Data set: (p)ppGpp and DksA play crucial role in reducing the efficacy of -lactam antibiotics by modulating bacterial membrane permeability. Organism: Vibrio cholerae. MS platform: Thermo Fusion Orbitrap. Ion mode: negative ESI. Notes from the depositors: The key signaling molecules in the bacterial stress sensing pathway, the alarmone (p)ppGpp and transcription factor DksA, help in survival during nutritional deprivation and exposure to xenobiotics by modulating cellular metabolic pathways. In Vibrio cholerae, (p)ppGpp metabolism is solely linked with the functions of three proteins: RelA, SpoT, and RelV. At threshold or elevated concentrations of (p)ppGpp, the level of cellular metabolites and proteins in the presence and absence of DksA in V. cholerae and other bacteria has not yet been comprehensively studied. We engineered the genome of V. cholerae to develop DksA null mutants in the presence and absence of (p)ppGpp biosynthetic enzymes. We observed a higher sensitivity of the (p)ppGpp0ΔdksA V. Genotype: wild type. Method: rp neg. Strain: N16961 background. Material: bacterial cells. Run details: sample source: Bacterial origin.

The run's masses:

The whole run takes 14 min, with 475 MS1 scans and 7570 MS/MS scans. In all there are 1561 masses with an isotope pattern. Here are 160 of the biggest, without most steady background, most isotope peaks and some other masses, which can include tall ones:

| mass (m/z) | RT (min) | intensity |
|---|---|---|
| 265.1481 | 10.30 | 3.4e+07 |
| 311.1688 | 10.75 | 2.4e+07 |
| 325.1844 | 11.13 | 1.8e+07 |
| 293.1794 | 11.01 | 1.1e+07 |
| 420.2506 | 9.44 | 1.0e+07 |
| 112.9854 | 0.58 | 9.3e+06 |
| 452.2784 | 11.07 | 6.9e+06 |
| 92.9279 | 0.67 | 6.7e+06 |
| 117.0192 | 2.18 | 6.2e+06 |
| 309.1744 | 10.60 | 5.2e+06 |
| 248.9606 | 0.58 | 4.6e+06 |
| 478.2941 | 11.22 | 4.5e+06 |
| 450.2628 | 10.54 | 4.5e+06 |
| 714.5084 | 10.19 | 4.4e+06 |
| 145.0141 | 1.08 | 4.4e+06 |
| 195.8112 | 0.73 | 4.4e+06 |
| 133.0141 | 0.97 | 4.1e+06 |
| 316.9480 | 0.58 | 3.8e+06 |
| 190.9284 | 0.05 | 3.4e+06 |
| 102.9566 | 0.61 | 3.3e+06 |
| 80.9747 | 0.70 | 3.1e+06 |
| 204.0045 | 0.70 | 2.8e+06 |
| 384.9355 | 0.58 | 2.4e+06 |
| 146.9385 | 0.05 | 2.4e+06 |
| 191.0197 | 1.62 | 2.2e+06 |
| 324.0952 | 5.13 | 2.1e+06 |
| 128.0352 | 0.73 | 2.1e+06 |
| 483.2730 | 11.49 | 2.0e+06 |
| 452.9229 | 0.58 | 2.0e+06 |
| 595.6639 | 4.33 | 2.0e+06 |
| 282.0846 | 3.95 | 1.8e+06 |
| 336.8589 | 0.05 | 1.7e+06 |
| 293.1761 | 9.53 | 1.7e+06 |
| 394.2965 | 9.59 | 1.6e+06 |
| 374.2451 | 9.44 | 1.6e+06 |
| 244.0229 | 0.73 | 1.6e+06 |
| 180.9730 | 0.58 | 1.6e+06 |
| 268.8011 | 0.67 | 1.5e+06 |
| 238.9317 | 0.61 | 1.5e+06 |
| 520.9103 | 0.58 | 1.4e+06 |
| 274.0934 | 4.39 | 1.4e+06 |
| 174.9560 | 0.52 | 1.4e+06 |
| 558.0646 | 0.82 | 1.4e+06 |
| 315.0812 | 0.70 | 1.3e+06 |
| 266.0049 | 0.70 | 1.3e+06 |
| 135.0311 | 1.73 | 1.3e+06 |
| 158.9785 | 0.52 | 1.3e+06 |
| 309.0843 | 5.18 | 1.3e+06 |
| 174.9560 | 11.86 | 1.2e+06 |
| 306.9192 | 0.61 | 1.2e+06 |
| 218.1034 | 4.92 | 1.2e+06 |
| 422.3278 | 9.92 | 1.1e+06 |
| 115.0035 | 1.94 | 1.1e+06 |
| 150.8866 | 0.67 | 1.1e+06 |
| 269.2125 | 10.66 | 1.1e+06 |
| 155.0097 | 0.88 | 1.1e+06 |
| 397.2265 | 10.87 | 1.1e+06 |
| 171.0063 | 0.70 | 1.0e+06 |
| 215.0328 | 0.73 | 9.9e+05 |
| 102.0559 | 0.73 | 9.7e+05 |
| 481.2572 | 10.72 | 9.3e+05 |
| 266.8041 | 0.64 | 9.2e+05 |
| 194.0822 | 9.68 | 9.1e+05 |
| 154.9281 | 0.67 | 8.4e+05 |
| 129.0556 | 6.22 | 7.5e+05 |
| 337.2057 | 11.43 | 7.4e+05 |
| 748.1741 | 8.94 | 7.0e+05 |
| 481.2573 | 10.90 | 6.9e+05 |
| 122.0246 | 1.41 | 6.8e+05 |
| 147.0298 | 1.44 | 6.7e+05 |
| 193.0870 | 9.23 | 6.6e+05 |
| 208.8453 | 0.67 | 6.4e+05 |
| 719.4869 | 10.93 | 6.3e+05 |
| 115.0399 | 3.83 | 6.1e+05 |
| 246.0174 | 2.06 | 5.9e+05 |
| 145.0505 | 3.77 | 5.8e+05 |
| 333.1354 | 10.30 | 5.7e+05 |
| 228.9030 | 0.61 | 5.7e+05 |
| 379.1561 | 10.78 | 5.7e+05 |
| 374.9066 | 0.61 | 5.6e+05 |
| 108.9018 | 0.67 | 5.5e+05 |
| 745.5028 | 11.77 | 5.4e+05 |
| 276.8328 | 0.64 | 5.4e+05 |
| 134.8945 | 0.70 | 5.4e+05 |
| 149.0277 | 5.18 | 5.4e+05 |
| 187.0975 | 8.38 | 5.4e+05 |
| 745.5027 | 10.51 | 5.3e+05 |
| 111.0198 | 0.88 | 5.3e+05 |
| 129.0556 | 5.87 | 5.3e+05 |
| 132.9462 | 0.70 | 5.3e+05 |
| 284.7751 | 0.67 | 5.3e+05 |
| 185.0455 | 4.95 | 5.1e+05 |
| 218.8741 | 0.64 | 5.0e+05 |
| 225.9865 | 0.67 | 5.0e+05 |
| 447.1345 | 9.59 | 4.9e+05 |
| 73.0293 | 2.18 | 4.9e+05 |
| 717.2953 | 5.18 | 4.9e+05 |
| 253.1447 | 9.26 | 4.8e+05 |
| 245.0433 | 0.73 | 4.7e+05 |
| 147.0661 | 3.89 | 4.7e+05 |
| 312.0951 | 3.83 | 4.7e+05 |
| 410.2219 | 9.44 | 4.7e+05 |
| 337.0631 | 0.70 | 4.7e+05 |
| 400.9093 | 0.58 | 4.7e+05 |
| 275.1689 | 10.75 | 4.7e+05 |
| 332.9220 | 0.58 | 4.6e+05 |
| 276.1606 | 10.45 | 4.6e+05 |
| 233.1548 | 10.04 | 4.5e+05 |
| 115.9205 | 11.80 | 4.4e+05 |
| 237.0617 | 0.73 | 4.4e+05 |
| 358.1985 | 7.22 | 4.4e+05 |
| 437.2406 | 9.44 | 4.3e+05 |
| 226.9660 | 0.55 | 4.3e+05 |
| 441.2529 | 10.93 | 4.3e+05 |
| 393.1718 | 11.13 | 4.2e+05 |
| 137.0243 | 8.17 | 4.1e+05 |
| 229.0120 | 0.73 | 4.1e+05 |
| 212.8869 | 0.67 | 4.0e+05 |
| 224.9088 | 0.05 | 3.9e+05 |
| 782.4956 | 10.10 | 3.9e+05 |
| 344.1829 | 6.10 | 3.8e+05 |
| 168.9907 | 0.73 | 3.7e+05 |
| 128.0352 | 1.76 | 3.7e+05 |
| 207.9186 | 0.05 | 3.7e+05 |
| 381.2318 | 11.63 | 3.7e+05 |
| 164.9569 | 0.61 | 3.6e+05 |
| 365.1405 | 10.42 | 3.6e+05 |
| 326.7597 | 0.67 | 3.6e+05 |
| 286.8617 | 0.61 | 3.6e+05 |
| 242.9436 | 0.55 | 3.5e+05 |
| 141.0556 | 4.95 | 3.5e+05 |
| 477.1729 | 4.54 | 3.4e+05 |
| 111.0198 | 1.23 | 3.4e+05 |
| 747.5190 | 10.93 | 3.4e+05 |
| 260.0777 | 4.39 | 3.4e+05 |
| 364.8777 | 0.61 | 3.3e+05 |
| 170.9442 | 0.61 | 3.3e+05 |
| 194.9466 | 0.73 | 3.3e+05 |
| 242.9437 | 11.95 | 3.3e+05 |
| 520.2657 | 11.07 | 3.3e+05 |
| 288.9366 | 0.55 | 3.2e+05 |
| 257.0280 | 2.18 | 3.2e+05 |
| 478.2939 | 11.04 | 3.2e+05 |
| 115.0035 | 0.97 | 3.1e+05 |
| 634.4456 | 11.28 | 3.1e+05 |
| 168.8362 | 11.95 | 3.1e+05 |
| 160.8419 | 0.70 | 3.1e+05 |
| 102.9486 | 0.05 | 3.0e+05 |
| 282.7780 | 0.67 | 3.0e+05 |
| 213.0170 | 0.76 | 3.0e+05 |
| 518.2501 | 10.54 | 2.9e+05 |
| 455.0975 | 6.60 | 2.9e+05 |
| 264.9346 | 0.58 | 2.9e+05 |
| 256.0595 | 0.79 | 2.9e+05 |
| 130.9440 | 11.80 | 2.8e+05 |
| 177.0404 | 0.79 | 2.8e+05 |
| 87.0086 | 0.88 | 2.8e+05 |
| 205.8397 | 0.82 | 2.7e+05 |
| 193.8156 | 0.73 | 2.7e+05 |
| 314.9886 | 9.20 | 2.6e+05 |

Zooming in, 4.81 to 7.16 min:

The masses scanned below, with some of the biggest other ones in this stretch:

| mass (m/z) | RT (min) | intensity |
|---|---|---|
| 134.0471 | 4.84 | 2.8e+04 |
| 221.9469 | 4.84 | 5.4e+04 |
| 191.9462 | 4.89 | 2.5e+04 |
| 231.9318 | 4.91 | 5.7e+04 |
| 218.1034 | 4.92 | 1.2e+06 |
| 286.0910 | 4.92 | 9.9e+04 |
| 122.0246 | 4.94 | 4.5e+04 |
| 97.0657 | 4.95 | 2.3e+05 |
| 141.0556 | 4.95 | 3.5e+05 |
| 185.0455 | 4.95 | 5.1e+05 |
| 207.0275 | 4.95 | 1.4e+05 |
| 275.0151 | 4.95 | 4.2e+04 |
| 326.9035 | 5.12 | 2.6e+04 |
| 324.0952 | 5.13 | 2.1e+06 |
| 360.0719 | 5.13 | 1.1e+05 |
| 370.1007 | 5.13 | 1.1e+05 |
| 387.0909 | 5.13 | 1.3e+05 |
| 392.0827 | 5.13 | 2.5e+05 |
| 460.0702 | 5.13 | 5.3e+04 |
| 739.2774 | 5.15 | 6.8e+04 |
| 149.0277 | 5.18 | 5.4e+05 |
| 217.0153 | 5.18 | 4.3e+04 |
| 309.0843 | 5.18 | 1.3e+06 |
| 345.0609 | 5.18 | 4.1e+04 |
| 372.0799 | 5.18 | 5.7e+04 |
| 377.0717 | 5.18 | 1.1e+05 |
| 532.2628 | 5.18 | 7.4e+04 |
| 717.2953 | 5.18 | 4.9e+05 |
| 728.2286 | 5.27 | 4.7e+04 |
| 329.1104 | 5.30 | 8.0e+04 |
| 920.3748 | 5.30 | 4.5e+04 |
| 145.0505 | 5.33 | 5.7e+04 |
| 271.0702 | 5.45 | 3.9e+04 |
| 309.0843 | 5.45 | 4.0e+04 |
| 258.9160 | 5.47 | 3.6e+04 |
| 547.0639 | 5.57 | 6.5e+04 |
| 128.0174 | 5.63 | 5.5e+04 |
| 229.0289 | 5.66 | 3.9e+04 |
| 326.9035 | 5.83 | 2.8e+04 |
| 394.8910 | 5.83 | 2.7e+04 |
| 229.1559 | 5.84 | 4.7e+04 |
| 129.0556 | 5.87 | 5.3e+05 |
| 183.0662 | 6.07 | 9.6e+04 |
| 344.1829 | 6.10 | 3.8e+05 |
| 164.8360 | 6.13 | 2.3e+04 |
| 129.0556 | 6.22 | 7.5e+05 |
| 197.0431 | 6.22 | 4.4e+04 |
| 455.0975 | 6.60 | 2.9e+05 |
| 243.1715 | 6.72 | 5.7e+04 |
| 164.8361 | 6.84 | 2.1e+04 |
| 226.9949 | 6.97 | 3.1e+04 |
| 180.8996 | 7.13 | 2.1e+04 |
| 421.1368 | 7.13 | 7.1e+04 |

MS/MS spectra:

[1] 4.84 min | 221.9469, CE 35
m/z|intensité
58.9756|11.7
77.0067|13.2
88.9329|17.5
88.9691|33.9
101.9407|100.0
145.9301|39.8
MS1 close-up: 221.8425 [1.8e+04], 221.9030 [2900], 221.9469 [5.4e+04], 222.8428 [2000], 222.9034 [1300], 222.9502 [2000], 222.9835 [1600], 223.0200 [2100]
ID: Likely inorganic or metal-containing ion. (p = 0.80)

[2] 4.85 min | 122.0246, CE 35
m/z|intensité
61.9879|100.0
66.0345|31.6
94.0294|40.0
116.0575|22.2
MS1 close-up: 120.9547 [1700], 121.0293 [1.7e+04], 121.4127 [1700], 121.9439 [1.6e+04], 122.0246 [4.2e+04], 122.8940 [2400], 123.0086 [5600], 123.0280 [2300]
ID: Composition C6H4NO2-; not identified further. This scan alone may not settle the call. Much of the strong signal is not assigned to this ion.

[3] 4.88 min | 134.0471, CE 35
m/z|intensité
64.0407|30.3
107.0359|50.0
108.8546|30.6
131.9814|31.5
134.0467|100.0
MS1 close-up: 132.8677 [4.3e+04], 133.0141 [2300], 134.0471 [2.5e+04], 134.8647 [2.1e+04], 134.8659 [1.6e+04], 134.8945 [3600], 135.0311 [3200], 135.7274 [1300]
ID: C5H4N5-; most likely C5H5N5 as [M-H]-. No structure assigned.

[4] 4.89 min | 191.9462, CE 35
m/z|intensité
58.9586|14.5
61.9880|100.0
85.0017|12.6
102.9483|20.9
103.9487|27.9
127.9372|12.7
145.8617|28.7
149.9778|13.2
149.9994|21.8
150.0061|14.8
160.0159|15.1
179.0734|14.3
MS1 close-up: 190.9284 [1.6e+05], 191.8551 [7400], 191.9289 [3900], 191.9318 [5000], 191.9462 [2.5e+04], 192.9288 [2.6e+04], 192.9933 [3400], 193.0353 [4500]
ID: Likely inorganic or metal-containing ion. This scan alone may not settle the call. (p = 0.78)

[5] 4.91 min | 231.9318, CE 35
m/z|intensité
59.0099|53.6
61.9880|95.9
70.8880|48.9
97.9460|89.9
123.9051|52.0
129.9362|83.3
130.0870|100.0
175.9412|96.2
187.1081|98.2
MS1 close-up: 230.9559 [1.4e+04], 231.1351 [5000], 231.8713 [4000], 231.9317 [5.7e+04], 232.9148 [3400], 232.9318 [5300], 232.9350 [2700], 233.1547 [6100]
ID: Likely inorganic or metal-containing ion. This scan alone may not settle the call. (p = 0.78)

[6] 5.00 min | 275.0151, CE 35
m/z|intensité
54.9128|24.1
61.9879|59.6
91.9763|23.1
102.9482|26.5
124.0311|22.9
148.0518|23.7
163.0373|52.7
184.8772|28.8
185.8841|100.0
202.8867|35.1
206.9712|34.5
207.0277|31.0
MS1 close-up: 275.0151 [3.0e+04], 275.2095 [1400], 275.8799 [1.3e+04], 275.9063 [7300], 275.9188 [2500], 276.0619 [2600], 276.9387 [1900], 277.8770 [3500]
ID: Likely inorganic or metal-containing ion. (p = 0.65)

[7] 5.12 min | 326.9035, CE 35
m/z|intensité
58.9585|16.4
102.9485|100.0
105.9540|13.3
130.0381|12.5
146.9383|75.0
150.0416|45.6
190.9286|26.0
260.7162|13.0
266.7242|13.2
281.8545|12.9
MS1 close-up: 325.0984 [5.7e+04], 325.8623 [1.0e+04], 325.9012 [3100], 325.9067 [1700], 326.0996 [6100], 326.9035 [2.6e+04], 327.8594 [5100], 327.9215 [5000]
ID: Likely inorganic or metal-containing ion. (p = 0.80)

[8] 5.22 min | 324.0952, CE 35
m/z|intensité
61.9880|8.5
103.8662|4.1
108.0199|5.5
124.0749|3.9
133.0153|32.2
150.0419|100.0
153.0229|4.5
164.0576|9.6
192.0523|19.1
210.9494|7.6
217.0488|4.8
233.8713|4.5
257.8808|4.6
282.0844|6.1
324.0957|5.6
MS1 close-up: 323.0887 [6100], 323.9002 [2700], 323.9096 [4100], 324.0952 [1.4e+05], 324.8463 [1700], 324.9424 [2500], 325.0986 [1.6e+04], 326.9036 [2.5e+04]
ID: Composition C12H14N5O6-; not identified further. (p = 1.00). Likely class: Purine nucleosides.
Peak assignments:
- 108.0199 C4H2N3O-
- 150.0419 C5H4N5O-
- 164.0576 C6H6N5O-
- 192.0523 C7H6N5O2-
- 282.0844 C10H12N5O5- loss of C2H2O
- 324.0957 C12H14N5O6- precursor

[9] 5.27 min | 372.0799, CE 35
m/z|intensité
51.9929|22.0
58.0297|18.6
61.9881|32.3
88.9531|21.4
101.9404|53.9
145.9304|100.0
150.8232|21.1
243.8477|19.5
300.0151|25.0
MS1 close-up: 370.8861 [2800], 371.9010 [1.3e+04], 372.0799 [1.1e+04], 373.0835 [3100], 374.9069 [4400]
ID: Likely inorganic or metal-containing ion. (p = 0.65) The spectrum may be mixed.

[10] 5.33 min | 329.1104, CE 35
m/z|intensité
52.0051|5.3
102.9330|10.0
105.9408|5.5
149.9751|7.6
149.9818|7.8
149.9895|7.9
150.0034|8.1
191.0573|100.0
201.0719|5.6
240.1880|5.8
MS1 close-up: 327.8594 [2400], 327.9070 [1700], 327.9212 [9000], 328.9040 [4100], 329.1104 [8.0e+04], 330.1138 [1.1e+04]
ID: Ranked ion formulas (unconfirmed): C12H17N4O7-, score 0.46. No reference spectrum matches.

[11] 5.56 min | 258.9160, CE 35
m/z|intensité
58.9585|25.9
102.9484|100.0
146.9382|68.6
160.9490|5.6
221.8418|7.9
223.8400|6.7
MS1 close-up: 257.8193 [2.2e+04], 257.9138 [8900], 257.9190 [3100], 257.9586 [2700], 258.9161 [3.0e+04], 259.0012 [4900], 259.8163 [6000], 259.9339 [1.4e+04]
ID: Likely inorganic or metal-containing ion. (p = 0.80)

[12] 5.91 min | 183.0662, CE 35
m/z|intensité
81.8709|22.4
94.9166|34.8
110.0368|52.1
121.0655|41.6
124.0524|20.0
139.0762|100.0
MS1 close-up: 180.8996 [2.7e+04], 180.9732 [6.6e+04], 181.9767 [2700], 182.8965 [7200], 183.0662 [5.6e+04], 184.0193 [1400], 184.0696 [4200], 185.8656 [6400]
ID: C9H11O4-; most likely C9H12O4 as [M-H]-. No structure assigned. (p = 0.97).
Peak assignments:
- 110.0368 C6H6O2-•
- 121.0655 C8H9O- loss of CH2O3
- 124.0524 C7H8O2-•
- 139.0762 C8H11O2- loss of CO2

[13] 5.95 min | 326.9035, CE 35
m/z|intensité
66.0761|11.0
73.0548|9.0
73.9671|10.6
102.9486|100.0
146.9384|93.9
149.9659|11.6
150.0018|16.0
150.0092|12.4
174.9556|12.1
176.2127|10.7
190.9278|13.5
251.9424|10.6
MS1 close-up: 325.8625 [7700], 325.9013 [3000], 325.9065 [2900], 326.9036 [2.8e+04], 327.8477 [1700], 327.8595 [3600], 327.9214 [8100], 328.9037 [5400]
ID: Likely inorganic or metal-containing ion. (p = 0.80)

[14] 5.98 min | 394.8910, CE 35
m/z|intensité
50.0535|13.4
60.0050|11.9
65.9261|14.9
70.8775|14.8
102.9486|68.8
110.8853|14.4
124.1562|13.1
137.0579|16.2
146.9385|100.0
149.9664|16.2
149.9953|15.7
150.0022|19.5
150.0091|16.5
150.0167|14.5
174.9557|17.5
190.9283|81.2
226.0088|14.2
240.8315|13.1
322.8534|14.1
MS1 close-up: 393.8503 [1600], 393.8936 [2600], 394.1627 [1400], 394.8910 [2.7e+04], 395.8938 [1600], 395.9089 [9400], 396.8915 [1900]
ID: Likely inorganic or metal-containing ion. (p = 0.65)

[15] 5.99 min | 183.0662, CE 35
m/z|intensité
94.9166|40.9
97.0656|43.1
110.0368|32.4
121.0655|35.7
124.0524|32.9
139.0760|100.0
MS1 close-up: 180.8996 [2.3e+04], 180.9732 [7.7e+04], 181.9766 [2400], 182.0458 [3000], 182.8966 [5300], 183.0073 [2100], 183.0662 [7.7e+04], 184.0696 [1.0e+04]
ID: C9H11O4-; most likely C9H12O4 as [M-H]-. No structure assigned. (p = 0.97).
Peak assignments:
- 97.0656 C6H9O- loss of C3H2O3
- 110.0368 C6H6O2-•
- 121.0655 C8H9O- loss of CH2O3
- 124.0524 C7H8O2-•
- 139.0760 C8H11O2- loss of CO2

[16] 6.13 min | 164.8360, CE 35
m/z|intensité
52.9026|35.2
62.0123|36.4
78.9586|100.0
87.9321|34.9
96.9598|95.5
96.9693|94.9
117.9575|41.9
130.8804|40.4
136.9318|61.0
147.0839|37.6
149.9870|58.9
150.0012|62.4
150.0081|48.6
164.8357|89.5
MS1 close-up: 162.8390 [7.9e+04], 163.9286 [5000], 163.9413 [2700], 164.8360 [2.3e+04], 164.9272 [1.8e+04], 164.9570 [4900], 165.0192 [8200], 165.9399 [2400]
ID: Likely inorganic or metal-containing ion. (p = 0.80) The spectrum may be mixed.

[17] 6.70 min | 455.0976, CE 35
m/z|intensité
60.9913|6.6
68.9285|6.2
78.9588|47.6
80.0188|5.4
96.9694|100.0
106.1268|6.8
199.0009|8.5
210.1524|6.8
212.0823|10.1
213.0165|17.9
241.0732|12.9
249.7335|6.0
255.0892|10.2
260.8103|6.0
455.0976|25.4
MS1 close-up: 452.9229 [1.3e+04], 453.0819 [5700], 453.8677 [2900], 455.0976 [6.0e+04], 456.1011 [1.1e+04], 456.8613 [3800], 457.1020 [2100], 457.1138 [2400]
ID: [M-H]-, C17H21N4O9P, Cc1cc2nc3c(O)nc(=O)nc-3n(CC(O)C(O)C(O)COP(=O)(O)O)c2cc1C, flavin mononucleotide [level 2]. (Nucleosides, nucleotides, and analogues > Flavin nucleotides).
Peak assignments:
- 78.9588 O3P- metaphosphate
- 96.9694 H2O4P- dihydrogen phosphate
- 199.0009 C4H8O7P- (*C(O)C(O)C(O)COP(=O)(O)O)
- 212.0823 C12H10N3O-
- 213.0165 C5H10O7P- (*CC(O)C(O)C(O)COP(=O)(O)O)
- 241.0732 C12H9N4O2- (*n1c2nc(=O)nc(O)c-2nc2cc(C)c(C)cc21)
- 455.0976 C17H20N4O9P- precursor

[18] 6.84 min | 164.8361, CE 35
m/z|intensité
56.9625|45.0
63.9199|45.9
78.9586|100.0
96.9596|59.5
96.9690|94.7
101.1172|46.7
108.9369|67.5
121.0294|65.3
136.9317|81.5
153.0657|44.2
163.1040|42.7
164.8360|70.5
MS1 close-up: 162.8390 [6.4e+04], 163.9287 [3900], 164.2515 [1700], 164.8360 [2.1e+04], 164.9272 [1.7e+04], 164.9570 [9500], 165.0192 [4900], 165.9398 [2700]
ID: Likely inorganic or metal-containing ion. (p = 0.80) The spectrum may be mixed.

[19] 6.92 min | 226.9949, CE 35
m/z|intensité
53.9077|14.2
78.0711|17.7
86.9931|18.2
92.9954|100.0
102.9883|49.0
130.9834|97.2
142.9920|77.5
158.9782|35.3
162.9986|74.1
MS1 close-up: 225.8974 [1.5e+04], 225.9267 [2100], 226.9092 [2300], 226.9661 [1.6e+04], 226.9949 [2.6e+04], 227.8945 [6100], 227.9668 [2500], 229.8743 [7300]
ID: Composition C5H2F7O2-; not identified further. (p = 0.99).
Peak assignments:
- 92.9954 C3F3-
- 142.9920 C4F5- loss of CH2F2O2
- 162.9986 C4HF6- loss of CHFO2

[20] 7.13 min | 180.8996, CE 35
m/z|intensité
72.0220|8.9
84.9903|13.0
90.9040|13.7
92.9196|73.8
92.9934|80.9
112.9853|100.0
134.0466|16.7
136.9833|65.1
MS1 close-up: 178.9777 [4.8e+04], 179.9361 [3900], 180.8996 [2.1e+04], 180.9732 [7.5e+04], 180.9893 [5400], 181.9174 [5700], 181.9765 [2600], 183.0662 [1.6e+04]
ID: Likely inorganic or metal-containing ion. (p = 0.80) The spectrum may be mixed.

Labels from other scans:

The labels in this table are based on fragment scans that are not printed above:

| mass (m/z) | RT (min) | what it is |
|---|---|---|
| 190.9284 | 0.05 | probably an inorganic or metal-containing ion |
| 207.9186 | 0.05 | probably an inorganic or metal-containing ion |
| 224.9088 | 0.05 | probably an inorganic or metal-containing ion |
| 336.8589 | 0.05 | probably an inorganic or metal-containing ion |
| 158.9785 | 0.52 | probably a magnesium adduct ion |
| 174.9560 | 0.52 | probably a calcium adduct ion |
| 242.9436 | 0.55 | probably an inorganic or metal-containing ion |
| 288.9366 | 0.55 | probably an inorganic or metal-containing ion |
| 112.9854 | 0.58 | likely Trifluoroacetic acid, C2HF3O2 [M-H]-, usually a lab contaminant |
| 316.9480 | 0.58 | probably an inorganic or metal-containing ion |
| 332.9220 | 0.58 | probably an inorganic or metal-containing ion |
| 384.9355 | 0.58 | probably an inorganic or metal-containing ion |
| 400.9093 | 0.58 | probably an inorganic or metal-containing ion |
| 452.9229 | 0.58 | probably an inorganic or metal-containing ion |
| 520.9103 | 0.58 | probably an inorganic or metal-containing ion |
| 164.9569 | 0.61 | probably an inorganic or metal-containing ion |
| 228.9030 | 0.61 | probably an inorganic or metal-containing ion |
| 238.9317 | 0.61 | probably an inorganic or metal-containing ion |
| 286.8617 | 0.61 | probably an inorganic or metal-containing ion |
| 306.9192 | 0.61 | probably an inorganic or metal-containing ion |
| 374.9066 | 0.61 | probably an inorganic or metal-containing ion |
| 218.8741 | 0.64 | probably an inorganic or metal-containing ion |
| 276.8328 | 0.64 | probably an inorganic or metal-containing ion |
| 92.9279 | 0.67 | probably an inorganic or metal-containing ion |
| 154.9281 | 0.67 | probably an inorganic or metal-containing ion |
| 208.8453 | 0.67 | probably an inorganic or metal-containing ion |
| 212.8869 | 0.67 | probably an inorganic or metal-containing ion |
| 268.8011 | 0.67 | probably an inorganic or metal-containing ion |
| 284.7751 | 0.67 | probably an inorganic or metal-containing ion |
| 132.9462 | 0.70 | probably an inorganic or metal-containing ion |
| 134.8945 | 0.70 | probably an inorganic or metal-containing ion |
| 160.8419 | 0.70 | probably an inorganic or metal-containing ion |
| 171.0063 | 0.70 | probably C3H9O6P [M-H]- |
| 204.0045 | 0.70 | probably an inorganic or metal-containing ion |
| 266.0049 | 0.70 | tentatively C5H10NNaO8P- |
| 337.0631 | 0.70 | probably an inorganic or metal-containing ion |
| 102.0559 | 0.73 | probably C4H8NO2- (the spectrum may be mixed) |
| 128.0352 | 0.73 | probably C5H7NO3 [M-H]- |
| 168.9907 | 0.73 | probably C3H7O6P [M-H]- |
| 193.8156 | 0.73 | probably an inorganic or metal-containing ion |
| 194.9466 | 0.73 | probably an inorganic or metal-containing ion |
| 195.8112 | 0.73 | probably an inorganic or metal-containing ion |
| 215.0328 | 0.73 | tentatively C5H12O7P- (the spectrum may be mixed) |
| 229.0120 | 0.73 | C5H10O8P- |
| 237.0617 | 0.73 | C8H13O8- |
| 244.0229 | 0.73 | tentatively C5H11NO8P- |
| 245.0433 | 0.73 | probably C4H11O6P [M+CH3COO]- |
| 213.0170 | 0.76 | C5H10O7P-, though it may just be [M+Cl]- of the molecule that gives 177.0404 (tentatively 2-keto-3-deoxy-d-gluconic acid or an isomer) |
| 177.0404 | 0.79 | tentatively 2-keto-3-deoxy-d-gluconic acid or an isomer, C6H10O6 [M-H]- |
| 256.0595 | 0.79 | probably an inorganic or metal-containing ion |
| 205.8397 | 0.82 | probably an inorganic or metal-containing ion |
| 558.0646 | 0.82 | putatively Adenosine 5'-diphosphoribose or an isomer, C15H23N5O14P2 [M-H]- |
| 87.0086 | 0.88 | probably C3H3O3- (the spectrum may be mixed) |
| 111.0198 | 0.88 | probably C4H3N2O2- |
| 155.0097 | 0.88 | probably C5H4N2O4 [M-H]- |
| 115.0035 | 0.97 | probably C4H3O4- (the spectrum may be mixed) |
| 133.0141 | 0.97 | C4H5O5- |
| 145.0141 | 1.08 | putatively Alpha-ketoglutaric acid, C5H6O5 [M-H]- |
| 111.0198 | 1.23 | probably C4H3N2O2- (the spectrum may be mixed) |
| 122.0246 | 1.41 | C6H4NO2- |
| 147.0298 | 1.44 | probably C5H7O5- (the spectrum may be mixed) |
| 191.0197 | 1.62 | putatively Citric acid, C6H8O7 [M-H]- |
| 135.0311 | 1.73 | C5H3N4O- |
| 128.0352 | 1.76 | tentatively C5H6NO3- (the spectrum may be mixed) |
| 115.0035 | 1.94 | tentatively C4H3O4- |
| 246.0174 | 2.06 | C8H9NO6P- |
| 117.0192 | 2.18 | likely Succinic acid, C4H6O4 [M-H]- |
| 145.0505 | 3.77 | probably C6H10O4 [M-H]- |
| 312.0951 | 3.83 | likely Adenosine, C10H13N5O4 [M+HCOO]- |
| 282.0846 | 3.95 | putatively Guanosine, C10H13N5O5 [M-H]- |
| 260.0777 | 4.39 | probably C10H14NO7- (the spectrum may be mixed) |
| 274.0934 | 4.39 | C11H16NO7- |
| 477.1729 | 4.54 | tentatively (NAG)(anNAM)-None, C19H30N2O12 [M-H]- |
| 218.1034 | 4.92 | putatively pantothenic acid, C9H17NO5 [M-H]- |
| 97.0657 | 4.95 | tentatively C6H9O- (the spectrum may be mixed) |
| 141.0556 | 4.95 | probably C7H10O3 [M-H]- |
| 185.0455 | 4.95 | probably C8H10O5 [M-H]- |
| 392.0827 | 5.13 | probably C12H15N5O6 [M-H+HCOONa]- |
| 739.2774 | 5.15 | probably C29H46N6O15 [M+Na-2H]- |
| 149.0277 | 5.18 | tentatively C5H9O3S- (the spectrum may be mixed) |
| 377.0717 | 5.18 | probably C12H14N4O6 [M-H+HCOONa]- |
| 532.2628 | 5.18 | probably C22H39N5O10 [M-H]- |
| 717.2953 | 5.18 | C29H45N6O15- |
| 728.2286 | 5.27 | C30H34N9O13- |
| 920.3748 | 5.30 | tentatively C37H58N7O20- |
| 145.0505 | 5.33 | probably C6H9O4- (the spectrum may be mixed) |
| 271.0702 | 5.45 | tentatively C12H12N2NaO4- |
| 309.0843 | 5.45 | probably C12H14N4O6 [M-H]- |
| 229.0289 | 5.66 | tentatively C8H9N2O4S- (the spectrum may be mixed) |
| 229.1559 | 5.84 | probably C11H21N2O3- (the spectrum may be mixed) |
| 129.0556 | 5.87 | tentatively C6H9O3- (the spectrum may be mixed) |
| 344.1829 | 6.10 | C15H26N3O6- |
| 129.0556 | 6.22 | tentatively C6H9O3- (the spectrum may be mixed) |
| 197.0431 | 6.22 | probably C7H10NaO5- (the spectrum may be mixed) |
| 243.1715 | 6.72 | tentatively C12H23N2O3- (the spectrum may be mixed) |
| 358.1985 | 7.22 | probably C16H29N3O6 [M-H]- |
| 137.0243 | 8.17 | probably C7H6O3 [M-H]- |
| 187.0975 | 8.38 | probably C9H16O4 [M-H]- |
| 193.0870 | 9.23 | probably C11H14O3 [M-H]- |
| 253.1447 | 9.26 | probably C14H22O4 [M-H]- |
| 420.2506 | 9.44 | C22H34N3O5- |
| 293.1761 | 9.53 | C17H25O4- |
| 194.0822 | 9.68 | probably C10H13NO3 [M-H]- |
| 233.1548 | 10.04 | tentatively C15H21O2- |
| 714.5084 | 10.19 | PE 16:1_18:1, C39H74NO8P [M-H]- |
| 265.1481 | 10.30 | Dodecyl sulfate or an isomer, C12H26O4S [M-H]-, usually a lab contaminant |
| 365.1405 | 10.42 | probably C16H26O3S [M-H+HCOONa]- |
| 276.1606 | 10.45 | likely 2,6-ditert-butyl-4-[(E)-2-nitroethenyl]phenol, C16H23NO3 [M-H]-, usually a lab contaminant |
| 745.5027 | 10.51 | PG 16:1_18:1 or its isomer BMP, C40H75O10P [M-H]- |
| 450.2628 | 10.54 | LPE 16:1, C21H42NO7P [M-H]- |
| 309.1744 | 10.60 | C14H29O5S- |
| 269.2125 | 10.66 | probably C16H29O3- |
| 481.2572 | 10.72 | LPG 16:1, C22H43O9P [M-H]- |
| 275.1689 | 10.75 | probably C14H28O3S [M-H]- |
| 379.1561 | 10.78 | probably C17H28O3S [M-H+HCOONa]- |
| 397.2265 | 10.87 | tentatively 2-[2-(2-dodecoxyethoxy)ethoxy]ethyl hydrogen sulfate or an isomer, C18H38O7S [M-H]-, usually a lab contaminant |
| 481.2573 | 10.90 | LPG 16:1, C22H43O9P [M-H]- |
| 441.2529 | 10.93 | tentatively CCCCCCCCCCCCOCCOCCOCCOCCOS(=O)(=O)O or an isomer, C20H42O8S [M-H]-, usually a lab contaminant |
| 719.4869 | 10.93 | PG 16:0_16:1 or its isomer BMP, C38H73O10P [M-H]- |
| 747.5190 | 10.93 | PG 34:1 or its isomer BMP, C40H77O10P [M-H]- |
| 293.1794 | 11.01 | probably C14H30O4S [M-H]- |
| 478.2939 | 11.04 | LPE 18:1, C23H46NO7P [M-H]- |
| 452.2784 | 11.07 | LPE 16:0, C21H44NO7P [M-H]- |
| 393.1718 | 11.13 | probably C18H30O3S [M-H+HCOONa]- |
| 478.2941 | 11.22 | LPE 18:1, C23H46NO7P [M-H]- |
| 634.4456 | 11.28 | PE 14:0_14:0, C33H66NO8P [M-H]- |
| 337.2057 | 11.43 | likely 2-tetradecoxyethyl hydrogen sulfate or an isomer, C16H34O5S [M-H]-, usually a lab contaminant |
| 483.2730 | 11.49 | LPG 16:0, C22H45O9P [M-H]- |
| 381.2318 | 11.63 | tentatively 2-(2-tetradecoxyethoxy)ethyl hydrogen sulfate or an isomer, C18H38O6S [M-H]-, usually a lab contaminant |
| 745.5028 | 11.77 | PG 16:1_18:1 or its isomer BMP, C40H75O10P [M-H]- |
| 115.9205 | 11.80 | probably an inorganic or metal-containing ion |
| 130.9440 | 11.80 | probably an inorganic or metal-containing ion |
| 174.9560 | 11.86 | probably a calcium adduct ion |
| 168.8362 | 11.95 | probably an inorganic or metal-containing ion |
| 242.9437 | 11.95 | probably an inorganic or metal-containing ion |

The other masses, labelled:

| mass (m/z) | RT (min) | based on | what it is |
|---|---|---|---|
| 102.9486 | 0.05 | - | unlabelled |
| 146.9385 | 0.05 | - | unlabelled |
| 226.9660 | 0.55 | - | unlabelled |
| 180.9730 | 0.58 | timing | probably [M-H+HCOONa]- of the molecule that gives 112.9854 (likely Trifluoroacetic acid), usually a lab contaminant |
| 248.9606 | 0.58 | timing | probably [2M+Na-2H]- of the molecule that gives 112.9854 (likely Trifluoroacetic acid), usually a lab contaminant |
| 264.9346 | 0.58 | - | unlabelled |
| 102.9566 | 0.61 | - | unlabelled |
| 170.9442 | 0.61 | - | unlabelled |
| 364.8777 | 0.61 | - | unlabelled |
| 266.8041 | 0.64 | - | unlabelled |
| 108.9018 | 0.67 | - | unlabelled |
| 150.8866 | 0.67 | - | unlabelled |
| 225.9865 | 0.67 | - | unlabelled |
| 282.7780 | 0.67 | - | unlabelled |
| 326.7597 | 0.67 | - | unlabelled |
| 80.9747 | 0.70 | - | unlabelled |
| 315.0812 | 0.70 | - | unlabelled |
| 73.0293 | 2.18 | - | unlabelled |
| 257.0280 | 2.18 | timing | probably [2M+Na-2H]- of the molecule that gives 117.0192 (likely Succinic acid) |
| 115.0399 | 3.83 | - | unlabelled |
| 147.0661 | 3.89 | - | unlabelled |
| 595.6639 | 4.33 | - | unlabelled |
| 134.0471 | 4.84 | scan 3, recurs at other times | probably C5H5N5 [M-H]- (perhaps background, or a peak's tail) |
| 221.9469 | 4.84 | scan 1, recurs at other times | probably an inorganic or metal-containing ion (perhaps background, or a peak's tail) |
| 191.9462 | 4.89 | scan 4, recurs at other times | probably an inorganic or metal-containing ion (perhaps background, or a peak's tail) |
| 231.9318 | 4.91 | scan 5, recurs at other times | probably an inorganic or metal-containing ion (perhaps background, or a peak's tail) |
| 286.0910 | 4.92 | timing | probably [M-H+HCOONa]- of the molecule that gives 218.1034 (putatively pantothenic acid) |
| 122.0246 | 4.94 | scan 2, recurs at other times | probably C6H4NO2- (the spectrum may be mixed) (perhaps background, or a peak's tail) |
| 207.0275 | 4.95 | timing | probably [M+Na-2H]- of the molecule that gives 185.0455 (C8H10O5) |
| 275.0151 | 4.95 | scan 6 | probably an inorganic or metal-containing ion |
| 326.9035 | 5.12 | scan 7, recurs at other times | probably an inorganic or metal-containing ion (perhaps background, or a peak's tail) |
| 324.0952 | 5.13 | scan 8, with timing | probably [M-H]- of the molecule that gives 392.0827 (C12H15N5O6) |
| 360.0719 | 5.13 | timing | probably [M+Cl]- of the molecule that gives 392.0827 (C12H15N5O6) |
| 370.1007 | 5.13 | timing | probably [M+HCOO]- of the molecule that gives 392.0827 (C12H15N5O6) |
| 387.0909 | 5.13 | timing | probably [M+NO3]- of the molecule that gives 392.0827 (C12H15N5O6) |
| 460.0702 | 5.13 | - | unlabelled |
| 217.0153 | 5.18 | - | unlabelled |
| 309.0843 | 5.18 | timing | probably [M-H]- of the molecule that gives 377.0717 (C12H14N4O6) |
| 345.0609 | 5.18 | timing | probably [M+Cl]- of the molecule that gives 377.0717 (C12H14N4O6) |
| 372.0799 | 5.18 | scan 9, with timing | probably [M+NO3]- of the molecule that gives 377.0717 (C12H14N4O6) |
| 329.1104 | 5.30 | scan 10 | unlabelled |
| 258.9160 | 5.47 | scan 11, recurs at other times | probably an inorganic or metal-containing ion (perhaps background, or a peak's tail) |
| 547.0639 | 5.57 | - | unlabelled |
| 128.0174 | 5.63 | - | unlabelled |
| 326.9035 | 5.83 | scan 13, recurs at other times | probably an inorganic or metal-containing ion (perhaps background, or a peak's tail) |
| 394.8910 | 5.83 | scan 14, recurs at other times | probably an inorganic or metal-containing ion (perhaps background, or a peak's tail) |
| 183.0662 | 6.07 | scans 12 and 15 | probably C9H12O4 [M-H]- |
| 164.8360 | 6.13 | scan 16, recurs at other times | probably an inorganic or metal-containing ion (perhaps background, or a peak's tail) |
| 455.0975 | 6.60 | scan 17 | putatively flavin mononucleotide, C17H21N4O9P [M-H]- |
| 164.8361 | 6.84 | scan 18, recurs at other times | probably an inorganic or metal-containing ion (perhaps background, or a peak's tail) |
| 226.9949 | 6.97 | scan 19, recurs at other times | C5H2F7O2- (perhaps background, or a peak's tail) |
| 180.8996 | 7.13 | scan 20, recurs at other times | probably an inorganic or metal-containing ion (perhaps background, or a peak's tail) |
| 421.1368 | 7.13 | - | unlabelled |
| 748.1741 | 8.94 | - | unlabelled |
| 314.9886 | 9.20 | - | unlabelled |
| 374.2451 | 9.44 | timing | probably [M-H]- of the molecule that gives 420.2506 (C21H33N3O3) |
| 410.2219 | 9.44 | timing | probably [M+Cl]- of the molecule that gives 420.2506 (C21H33N3O3) |
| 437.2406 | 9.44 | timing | probably [M+NO3]- of the molecule that gives 420.2506 (C21H33N3O3) |
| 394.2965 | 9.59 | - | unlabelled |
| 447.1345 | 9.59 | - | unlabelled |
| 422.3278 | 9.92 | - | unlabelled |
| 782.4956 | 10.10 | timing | probably [M-H+HCOONa]- of the molecule that gives 714.5084 (PE 16:1_18:1) |
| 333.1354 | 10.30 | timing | probably [M-H+HCOONa]- of the molecule that gives 265.1481 (Dodecyl sulfate or an isomer), usually a lab contaminant |
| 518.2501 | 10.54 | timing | probably [M-H+HCOONa]- of the molecule that gives 450.2628 (LPE 16:1) |
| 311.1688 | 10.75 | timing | probably [M-H]- of the molecule that gives 379.1561 (C17H28O3S) |
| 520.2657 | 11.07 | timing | probably [M-H+HCOONa]- of the molecule that gives 452.2784 (LPE 16:0) |
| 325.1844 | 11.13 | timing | probably [M-H]- of the molecule that gives 393.1718 (C18H30O3S) |

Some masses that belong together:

- At 0.58 min, 3 masses probably come from one molecule, likely Trifluoroacetic acid (C2HF3O2), usually a lab contaminant: 112.9854 [M-H]-, 180.9730 [M-H+HCOONa]- and 248.9606 [2M+Na-2H]-.
- At 2.18 min, 2 masses probably come from one molecule, likely Succinic acid (C4H6O4): 117.0192 [M-H]- and 257.0280 [2M+Na-2H]-.
- At 4.92 min, 2 masses probably come from one molecule, putatively pantothenic acid (C9H17NO5): 218.1034 [M-H]- and 286.0910 [M-H+HCOONa]-.
- At 4.95 min, 2 masses probably come from one molecule, C8H10O5: 185.0455 [M-H]- and 207.0275 [M+Na-2H]-.
- At 5.13 min, 5 masses probably come from one molecule, C12H15N5O6: 392.0827 [M-H+HCOONa]-, 324.0952 [M-H]-, 370.1007 [M+HCOO]-, 360.0719 [M+Cl]- and 387.0909 [M+NO3]-.
- At 5.18 min, 4 masses probably come from one molecule, C12H14N4O6: 377.0717 [M-H+HCOONa]-, 309.0843 [M-H]-, 345.0609 [M+Cl]- and 372.0799 [M+NO3]-.
- At 9.44 min, 4 masses probably come from one molecule, C21H33N3O3: 420.2506 [M+HCOO]-, 374.2451 [M-H]-, 410.2219 [M+Cl]- and 437.2406 [M+NO3]-.
- At 10.19 min, 2 masses probably come from one molecule, PE 16:1_18:1 (C39H74NO8P): 714.5084 [M-H]- and 782.4956 [M-H+HCOONa]-.
- At 10.30 min, 2 masses probably come from one molecule, Dodecyl sulfate or an isomer (C12H26O4S), usually a lab contaminant: 265.1481 [M-H]- and 333.1354 [M-H+HCOONa]-.
- At 10.54 min, 2 masses probably come from one molecule, LPE 16:1 (C21H42NO7P): 450.2628 [M-H]- and 518.2501 [M-H+HCOONa]-.
- At 10.78 min, 2 masses probably come from one molecule, C17H28O3S: 379.1561 [M-H+HCOONa]- and 311.1688 [M-H]-.
- At 11.07 min, 2 masses probably come from one molecule, LPE 16:0 (C21H44NO7P): 452.2784 [M-H]- and 520.2657 [M-H+HCOONa]-.
- At 11.13 min, 2 masses probably come from one molecule, C18H30O3S: 393.1718 [M-H+HCOONa]- and 325.1844 [M-H]-.